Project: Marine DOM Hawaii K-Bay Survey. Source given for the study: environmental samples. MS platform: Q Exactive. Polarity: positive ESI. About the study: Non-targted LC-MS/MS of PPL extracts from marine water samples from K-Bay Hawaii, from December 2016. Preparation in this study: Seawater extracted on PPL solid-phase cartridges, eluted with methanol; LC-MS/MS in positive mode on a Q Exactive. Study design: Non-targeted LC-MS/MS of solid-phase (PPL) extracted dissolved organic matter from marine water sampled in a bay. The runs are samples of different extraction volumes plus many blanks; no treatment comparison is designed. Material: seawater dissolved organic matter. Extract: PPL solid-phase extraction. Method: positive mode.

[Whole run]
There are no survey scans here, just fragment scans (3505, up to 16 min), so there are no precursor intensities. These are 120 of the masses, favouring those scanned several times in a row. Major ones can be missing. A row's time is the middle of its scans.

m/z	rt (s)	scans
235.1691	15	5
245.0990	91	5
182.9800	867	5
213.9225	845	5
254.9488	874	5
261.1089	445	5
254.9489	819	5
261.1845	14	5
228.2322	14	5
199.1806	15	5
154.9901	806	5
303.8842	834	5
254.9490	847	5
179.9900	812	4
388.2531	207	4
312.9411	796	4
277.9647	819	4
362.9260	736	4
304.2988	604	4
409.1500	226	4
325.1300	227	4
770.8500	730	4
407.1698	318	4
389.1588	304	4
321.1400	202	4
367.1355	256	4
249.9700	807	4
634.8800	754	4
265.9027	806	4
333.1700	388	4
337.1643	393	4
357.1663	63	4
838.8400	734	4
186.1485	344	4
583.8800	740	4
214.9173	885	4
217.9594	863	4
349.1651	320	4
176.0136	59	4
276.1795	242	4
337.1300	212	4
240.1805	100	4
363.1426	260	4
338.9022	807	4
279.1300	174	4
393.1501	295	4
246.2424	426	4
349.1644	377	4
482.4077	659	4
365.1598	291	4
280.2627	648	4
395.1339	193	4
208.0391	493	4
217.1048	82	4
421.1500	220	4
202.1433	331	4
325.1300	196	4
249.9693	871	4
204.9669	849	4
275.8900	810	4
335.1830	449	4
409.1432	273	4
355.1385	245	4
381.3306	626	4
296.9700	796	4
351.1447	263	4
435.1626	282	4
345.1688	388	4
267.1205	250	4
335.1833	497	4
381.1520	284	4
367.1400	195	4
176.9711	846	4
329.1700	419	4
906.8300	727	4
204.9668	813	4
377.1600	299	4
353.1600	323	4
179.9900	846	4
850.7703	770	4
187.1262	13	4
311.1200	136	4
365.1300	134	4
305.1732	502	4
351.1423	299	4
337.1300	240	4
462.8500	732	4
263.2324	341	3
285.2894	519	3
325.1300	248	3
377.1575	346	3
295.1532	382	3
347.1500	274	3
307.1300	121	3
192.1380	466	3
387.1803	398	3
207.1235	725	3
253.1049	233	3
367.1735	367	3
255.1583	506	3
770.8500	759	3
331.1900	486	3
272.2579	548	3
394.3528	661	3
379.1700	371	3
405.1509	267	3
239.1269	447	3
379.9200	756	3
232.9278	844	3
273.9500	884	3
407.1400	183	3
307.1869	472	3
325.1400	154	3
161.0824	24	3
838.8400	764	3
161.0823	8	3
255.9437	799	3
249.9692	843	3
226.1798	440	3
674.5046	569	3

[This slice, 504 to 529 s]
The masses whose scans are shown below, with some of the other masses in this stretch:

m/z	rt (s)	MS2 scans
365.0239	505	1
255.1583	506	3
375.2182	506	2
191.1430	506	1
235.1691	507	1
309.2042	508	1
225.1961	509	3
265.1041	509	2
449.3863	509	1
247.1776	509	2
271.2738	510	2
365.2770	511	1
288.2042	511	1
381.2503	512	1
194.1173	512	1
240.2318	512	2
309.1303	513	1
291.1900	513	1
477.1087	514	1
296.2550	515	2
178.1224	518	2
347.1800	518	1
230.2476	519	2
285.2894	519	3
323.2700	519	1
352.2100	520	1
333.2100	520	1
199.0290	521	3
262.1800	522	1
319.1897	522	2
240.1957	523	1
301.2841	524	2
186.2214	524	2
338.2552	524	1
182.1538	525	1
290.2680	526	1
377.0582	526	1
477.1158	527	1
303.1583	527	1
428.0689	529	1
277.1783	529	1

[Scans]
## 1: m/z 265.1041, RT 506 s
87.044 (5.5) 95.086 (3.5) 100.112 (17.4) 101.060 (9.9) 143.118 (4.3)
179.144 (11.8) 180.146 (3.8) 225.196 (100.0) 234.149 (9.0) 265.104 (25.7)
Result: By mass alone: 100.112 C6H14N+, 87.044 C4H7O2+. Formula: undetermined. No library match.

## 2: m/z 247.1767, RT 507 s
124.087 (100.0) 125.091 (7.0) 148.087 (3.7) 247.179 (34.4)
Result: Tentative composition C13H24N2NaO+. This ion alone may not settle the call.

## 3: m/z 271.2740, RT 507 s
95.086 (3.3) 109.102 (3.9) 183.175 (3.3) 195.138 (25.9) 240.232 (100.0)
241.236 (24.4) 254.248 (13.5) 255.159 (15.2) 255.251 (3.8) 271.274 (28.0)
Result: Likely formula C16H34N2O ([M+H]+, ion C16H35N2O+).
Candidates for C16H34N2O [M+H]+, with the chance of each: N-[3-(methylamino)propyl]dodecanamide, CCCCCCCCCCCC(=O)NCCCNC (16%); N-(3-aminopropyl)-N-methyldodecanamide, CCCCCCCCCCCC(=O)N(C)CCCN (8%); not listed (76%)
Peak formulas, by exact mass: 240.232 = C15H30NO+ (loss of CH5N); 254.248 = C16H32NO+ (loss of NH3); 271.274 = precursor

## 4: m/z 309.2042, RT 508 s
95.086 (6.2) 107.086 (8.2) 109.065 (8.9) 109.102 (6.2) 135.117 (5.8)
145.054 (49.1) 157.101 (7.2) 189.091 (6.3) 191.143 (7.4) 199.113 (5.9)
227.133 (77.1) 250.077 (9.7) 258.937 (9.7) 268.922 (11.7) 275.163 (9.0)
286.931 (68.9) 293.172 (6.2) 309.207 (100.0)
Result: By mass alone: 109.102 C8H13+, 107.086 C8H11+, 95.086 C7H11+. Formula: undetermined. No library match.

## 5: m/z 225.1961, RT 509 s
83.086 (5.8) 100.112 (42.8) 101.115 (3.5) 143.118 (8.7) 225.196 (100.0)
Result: [M+H]+ of C13H24N2O: Dicyclohexylurea, O=C(NC1CCCCC1)NC1CCCCC1. Class: Organic carbonic acids and derivatives.
Candidates for C13H24N2O [M+H]+, with the chance of each: Dicyclohexylurea, O=C(NC1CCCCC1)NC1CCCCC1 (98%); not listed (2%)
Peak formulas, by exact mass: 83.086 = C6H11+ from *C1CCCCC1; 100.112 = C6H14N+ from *NC1CCCCC1; 143.118 = C7H15N2O+ from *NC(=O)NC1CCCCC1; 225.196 = precursor

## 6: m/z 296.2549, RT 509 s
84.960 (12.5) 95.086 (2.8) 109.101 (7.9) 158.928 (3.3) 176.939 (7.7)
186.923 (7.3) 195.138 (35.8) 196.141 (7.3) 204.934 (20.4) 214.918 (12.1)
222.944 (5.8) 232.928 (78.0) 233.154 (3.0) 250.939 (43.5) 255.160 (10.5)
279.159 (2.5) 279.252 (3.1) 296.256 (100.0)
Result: Reads as inorganic or metal-containing ion.

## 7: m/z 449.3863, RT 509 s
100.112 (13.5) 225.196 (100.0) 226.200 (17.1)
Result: Elutes with scan 5, and together they fit one molecule, C13H24N2O, as [M+H]+ there and [2M+H]+ here. So this ion is probably C26H49N4O2+.
Peak formulas, by exact mass: 100.112 = C6H14N+; 225.196 = C13H25N2O+

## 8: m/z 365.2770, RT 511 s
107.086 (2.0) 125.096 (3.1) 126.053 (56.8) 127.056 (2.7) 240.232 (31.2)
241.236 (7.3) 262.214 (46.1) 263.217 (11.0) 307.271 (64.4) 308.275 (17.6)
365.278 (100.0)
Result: Lauramidopropyl betaine, CCCCCCCCCCCC(=O)NCCC[N+](C)(C)CC(=O)[O-] or a close isomer (C19H38N2O3, [M+Na]+). Class: Carboxylic acids and derivatives.
Peak formulas, by exact mass: 125.096 = C8H13O+; 126.053 = C4H9NNaO2+; 240.232 = C15H30NO+; 262.214 = C15H29NNaO+; 307.271 = C17H36N2NaO+ (loss of C2H2O2); 365.278 = precursor

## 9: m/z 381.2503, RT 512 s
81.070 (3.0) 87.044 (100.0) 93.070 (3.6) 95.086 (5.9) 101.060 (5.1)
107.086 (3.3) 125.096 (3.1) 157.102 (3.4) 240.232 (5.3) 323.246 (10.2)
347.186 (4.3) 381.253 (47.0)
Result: Appears at about the same time as scan 8, and the two masses fit one molecule, C19H38N2O3, as [M+Na]+ there and [M+K]+ here. From this scan alone: By mass alone: 95.086 C7H11+, 87.044 C4H7O2+. Tentative formulas, best first: C19H33N4O4+ 0.14. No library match.

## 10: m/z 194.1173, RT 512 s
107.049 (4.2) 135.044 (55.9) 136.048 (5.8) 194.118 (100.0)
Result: Composition C11H16NO2+; not identified further.
Peak formulas, by exact mass: 107.049 = C7H7O+ (loss of C4H9NO); 135.044 = C8H7O2+ (loss of C3H9N); 194.118 = precursor

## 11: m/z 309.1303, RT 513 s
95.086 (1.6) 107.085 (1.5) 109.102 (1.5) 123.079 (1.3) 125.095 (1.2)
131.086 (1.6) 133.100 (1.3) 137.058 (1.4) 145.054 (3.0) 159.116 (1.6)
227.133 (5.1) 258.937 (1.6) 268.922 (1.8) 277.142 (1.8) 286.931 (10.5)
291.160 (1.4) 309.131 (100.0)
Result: Tentative composition C14H22NaO6+. This scan alone may not settle the call.

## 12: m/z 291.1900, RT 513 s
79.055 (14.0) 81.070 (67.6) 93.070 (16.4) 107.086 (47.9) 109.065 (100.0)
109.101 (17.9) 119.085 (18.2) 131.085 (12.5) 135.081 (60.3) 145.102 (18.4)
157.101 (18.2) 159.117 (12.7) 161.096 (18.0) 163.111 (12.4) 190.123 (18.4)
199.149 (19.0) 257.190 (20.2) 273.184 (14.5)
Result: By mass alone: 159.117 C12H15+, 157.101 C12H13+, 145.102 C11H13+, 131.085 C10H11+, 119.085 C9H11+, 109.101 C8H13+, 107.086 C8H11+, 93.070 C7H9+, 81.070 C6H9+, 79.055 C6H7+. Tentative formulas, best first: C13H27N2O5+ 0.22. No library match.

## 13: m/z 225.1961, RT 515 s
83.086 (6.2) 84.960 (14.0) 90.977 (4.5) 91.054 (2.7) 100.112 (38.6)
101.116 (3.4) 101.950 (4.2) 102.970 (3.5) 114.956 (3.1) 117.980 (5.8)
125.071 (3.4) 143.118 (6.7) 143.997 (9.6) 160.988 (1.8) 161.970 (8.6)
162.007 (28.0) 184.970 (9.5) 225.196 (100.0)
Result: Likely Dicyclohexylurea, O=C(NC1CCCCC1)NC1CCCCC1 (C13H24N2O, [M+H]+).

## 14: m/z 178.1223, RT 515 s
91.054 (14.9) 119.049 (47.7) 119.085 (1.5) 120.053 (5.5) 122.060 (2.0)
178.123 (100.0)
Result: Composition C11H16NO+; not identified further.
Peak formulas, by exact mass: 91.054 = C7H7+ (loss of C4H9NO); 119.049 = C8H7O+ (loss of C3H9N); 122.060 = C7H8NO+ (loss of C4H8); 178.123 = precursor

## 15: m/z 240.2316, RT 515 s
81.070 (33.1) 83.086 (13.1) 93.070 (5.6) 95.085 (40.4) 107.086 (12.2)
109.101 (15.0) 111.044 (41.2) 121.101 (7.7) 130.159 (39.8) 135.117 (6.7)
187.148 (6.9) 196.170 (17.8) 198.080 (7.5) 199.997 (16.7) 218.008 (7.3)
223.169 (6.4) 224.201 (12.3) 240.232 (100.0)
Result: Tentative composition C15H30NO+.
Peak formulas, by exact mass: 81.070 = C6H9+; 83.086 = C6H11+; 93.070 = C7H9+; 95.085 = C7H11+; 107.086 = C8H11+; 109.101 = C8H13+; 121.101 = C9H13+; 130.159 = C8H20N+; 196.170 = C12H22NO+ (loss of C3H8); 224.201 = C14H26NO+ (loss of CH4); 240.232 = precursor

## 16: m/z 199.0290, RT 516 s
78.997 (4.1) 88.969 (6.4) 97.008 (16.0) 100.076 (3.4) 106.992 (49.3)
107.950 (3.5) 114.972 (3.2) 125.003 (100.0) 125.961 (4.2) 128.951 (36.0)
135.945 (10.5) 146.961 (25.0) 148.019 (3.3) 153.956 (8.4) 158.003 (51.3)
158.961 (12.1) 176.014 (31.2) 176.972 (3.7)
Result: Reads as inorganic or metal-containing ion. This scan alone may not settle the call.

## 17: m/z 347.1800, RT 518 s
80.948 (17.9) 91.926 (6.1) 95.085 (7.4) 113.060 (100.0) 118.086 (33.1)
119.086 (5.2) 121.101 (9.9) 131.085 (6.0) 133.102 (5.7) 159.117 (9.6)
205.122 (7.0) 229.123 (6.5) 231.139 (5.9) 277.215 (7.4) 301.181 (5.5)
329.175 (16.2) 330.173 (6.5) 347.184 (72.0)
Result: By mass alone: 159.117 C12H15+, 133.102 C10H13+, 131.085 C10H11+, 121.101 C9H13+, 119.086 C9H11+, 118.086 C5H12NO2+, 95.085 C7H11+. Formula: undetermined. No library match.

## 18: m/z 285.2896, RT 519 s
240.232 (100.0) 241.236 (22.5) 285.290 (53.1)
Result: Likely N-[3-(Dimethylamino)propyl]dodecanamide, CCCCCCCCCCCC(=O)NCCCN(C)C or a close isomer (C17H36N2O, [M+H]+). Class: Fatty Acyls.
Peak formulas, by exact mass: 240.232 = C15H30NO+ (loss of C2H7N); 285.290 = precursor

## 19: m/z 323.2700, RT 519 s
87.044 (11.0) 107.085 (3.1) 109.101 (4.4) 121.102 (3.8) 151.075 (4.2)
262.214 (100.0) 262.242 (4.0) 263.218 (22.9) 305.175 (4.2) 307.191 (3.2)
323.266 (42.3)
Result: Tentative composition C19H35N2O2+.

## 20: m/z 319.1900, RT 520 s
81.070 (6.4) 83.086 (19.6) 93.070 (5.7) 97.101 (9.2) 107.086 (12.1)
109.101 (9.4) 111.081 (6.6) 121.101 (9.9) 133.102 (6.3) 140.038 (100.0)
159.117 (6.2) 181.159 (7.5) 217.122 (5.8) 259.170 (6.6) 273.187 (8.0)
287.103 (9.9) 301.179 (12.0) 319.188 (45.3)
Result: Composition C19H27O4+; not identified further. This scan alone may not settle the call.

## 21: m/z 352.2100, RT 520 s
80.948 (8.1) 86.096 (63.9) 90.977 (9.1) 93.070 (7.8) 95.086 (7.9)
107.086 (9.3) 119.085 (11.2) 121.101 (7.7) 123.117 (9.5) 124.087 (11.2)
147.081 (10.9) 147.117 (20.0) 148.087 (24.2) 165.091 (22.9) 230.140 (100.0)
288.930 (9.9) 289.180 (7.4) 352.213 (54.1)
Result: Tentative composition C19H30NO5+. This scan alone may not settle the call.
Peak formulas, by exact mass: 93.070 = C7H9+; 95.086 = C7H11+; 107.086 = C8H11+; 119.085 = C9H11+; 121.101 = C9H13+; 123.117 = C9H15+; 147.081 = C10H11O+; 147.117 = C11H15+; 165.091 = C10H13O2+; 230.140 = C11H20NO4+; 289.180 = C18H25O3+ (loss of CH5NO2); 352.213 = precursor

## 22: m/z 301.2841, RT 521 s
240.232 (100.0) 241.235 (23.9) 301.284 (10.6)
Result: Likely lauramidopropyl dimethylamine oxide, CCCCCCCCCCCC(=O)NCCC[N+](C)(C)[O-] or a close isomer (C17H36N2O2, [M+H]+). Class: Fatty Acyls.
Peak formulas, by exact mass: 240.232 = C15H30NO+ (loss of C2H7NO); 301.284 = precursor

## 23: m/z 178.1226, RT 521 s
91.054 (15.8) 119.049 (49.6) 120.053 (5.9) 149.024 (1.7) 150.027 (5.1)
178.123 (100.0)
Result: Composition C11H16NO+; not identified further.
Candidates for C11H16NO [M]+, with the chance of each: trimethyl(phenacyl)azanium, C[N+](C)(C)CC(=O)c1ccccc1 (51%); not listed (49%)
Peak formulas, by exact mass: 91.054 = C7H7+ (loss of C4H9NO); 119.049 = C8H7O+ (loss of C3H9N); 178.123 = precursor

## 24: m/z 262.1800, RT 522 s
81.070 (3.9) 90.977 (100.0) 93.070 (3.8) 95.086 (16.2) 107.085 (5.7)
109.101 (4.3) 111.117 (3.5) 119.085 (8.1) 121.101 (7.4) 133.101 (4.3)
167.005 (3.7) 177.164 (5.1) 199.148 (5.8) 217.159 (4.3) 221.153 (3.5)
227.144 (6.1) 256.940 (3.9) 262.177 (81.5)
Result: By mass alone: 121.101 C9H13+, 119.085 C9H11+, 107.085 C8H11+, 95.086 C7H11+. Formula: undetermined. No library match.

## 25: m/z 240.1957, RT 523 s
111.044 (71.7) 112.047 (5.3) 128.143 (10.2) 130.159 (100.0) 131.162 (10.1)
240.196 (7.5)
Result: Likely formula C14H25NO2 ([M+H]+, ion C14H26NO2+).
Candidates for C14H25NO2 [M+H]+, with the chance of each: [5-[(octylamino)methyl]furan-2-yl]methanol, CCCCCCCCNCc1ccc(CO)o1 (45%); [5-[(dibutylamino)methyl]furan-2-yl]methanol, CCCCN(CCCC)Cc1ccc(CO)o1 (24%); [5-[[bis(2-methylpropyl)amino]methyl]furan-2-yl]methanol, CC(C)CN(Cc1ccc(CO)o1)CC(C)C (4%); not listed (27%)
Peak formulas, by exact mass: 111.044 = C6H7O2+; 128.143 = C8H18N+; 130.159 = C8H20N+; 240.196 = precursor

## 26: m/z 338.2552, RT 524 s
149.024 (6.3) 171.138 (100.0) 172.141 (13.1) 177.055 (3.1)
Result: Likely formula C16H32O6 ([M+NH4]+, ion C16H36NO6+). Class: Fatty Acyls.
Candidates for C16H32O6 [M+NH4]+, with the chance of each: 2-[2-[2-(2-hydroxyethoxy)ethoxy]ethoxy]ethyl octanoate, CCCCCCCC(=O)OCCOCCOCCOCCO (23%); not listed (77%)
Peak formulas, by exact mass: 171.138 = C10H19O2+

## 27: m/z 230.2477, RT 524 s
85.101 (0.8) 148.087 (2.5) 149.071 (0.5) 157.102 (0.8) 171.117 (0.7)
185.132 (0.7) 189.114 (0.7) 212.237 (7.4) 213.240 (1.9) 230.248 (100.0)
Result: Composition C14H32NO+; not identified further.
Candidates for C14H31NO [M+H]+, with the chance of each: 12-(dimethylamino)dodecan-2-ol, CC(O)CCCCCCCCCCN(C)C (14%); not listed (86%)
Peak formulas, by exact mass: 85.101 = C6H13+; 212.237 = C14H30N+ (loss of H2O); 230.248 = precursor

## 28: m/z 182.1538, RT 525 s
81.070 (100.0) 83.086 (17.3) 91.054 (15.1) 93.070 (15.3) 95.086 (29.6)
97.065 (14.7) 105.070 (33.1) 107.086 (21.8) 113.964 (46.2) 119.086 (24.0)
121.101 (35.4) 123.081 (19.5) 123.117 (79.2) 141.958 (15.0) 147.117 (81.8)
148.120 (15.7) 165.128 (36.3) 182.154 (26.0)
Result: Composition C11H20NO+; not identified further.
Peak formulas, by exact mass: 81.070 = C6H9+; 83.086 = C6H11+ (loss of C5H9NO); 91.054 = C7H7+; 93.070 = C7H9+ (loss of C4H11NO); 95.086 = C7H11+ (loss of C4H9NO); 97.065 = C6H9O+ (loss of C5H11N); 105.070 = C8H9+; 107.086 = C8H11+ (loss of C3H9NO); 119.086 = C9H11+; 121.101 = C9H13+ (loss of C2H7NO); 123.081 = C8H11O+ (loss of C3H9N); 123.117 = C9H15+ (loss of C2H5NO); 147.117 = C11H15+ (loss of H2O + NH3); 165.128 = C11H17O+ (loss of NH3); 182.154 = precursor

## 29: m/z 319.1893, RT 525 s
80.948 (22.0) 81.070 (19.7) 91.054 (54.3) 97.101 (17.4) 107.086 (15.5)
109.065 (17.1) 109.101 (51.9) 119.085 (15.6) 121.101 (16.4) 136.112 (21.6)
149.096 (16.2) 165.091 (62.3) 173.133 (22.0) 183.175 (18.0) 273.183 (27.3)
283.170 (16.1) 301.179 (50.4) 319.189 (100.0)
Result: Composition C19H27O4+; not identified further.
Peak formulas, by exact mass: 81.070 = C6H9+; 91.054 = C7H7+; 97.101 = C7H13+; 107.086 = C8H11+; 109.065 = C7H9O+; 109.101 = C8H13+; 119.085 = C9H11+; 121.101 = C9H13+; 149.096 = C10H13O+; 165.091 = C10H13O2+; 173.133 = C13H17+; 183.175 = C12H23O+; 283.170 = C19H23O2+ (loss of 2 H2O); 301.179 = C19H25O3+ (loss of H2O); 319.189 = precursor

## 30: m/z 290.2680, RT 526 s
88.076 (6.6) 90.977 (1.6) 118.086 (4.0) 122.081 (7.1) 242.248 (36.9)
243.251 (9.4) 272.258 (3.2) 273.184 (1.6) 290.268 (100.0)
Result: Likely formula C16H35NO3 ([M+H]+, ion C16H36NO3+). Class: Organonitrogen compounds.
Candidates for C16H35NO3 [M+H]+, with the chance of each: N,N-bis(2-hydroxyethyl)dodecan-1-amine oxide, CCCCCCCCCCCC[N+]([O-])(CCO)CCO (46%); not listed (54%)
Peak formulas, by exact mass: 88.076 = C4H10NO+; 118.086 = C5H12NO2+; 122.081 = C4H12NO3+; 242.248 = C15H32NO+ (loss of CH4O2); 272.258 = C16H34NO2+ (loss of H2O); 290.268 = precursor

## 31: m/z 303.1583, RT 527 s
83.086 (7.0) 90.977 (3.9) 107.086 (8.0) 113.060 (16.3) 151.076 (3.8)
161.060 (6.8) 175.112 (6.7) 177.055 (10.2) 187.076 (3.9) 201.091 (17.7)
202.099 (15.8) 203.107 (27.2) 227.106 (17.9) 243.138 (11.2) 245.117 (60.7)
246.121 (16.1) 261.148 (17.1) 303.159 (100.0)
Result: Composition C18H23O4+; not identified further.
Peak formulas, by exact mass: 83.086 = C6H11+; 107.086 = C8H11+; 113.060 = C6H9O2+; 151.076 = C9H11O2+; 161.060 = C10H9O2+; 175.112 = C12H15O+; 177.055 = C10H9O3+; 187.076 = C12H11O2+; 201.091 = C13H13O2+; 202.099 = C13H14O2+•; 203.107 = C13H15O2+; 227.106 = C15H15O2+ (loss of C3H8O2); 243.138 = C16H19O2+ (loss of C2H4O2); 245.117 = C15H17O3+ (loss of C3H6O); 261.148 = C16H21O3+ (loss of C2H2O); 303.159 = precursor

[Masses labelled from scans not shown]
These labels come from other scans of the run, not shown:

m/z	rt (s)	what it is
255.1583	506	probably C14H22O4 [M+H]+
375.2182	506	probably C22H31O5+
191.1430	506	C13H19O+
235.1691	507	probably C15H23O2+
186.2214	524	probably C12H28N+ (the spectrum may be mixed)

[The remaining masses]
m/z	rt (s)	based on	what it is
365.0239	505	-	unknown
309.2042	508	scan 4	unknown
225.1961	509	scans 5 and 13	Dicyclohexylurea, C13H24N2O [M+H]+, usually a lab contaminant
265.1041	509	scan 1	unknown
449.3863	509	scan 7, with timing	probably [2M+H]+ of the molecule that gives 225.1961 (Dicyclohexylurea), usually a lab contaminant
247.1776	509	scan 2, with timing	probably [M+Na]+ of the molecule that gives 225.1961 (Dicyclohexylurea), usually a lab contaminant
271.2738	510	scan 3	probably C16H34N2O [M+H]+
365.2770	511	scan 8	Lauramidopropyl betaine or an isomer, C19H38N2O3 [M+Na]+, usually a lab contaminant
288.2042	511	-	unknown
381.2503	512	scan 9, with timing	probably [M+K]+ of the molecule that gives 365.2770 (Lauramidopropyl betaine or an isomer), usually a lab contaminant
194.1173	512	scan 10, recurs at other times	C11H16NO2+ (perhaps background, or a peak's tail)
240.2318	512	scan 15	tentatively C15H30NO+
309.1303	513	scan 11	tentatively C14H22NaO6+
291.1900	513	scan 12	unknown
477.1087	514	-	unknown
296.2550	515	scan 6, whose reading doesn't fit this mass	unknown
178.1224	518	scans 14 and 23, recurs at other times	C11H16NO+ (perhaps background, or a peak's tail)
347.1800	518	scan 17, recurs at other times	unknown (perhaps background, or a peak's tail)
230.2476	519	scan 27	C14H32NO+
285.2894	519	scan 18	likely N-[3-(Dimethylamino)propyl]dodecanamide or an isomer, C17H36N2O [M+H]+, usually a lab contaminant
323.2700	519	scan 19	tentatively C19H35N2O2+
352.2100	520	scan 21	tentatively C19H30NO5+
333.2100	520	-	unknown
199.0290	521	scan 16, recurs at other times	probably an inorganic or metal-containing ion (perhaps background, or a peak's tail)
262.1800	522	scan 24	unknown
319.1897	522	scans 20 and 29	probably C19H27O4+
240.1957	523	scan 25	probably C14H25NO2 [M+H]+
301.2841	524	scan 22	likely lauramidopropyl dimethylamine oxide or an isomer, C17H36N2O2 [M+H]+, usually a lab contaminant
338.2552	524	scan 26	probably C16H32O6 [M+NH4]+
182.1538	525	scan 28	C11H20NO+
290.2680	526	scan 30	probably C16H35NO3 [M+H]+
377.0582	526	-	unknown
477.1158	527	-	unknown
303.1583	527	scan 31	C18H23O4+
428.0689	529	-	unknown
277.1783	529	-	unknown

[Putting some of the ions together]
- At 509 s, 3 masses probably come from one molecule, Dicyclohexylurea (C13H24N2O), usually a lab contaminant: 225.1961 [M+H]+, 247.1776 [M+Na]+ and 449.3863 [2M+H]+.
- At 511 s, 2 masses probably come from one molecule, Lauramidopropyl betaine or an isomer (C19H38N2O3), usually a lab contaminant: 365.2770 [M+Na]+ and 381.2503 [M+K]+.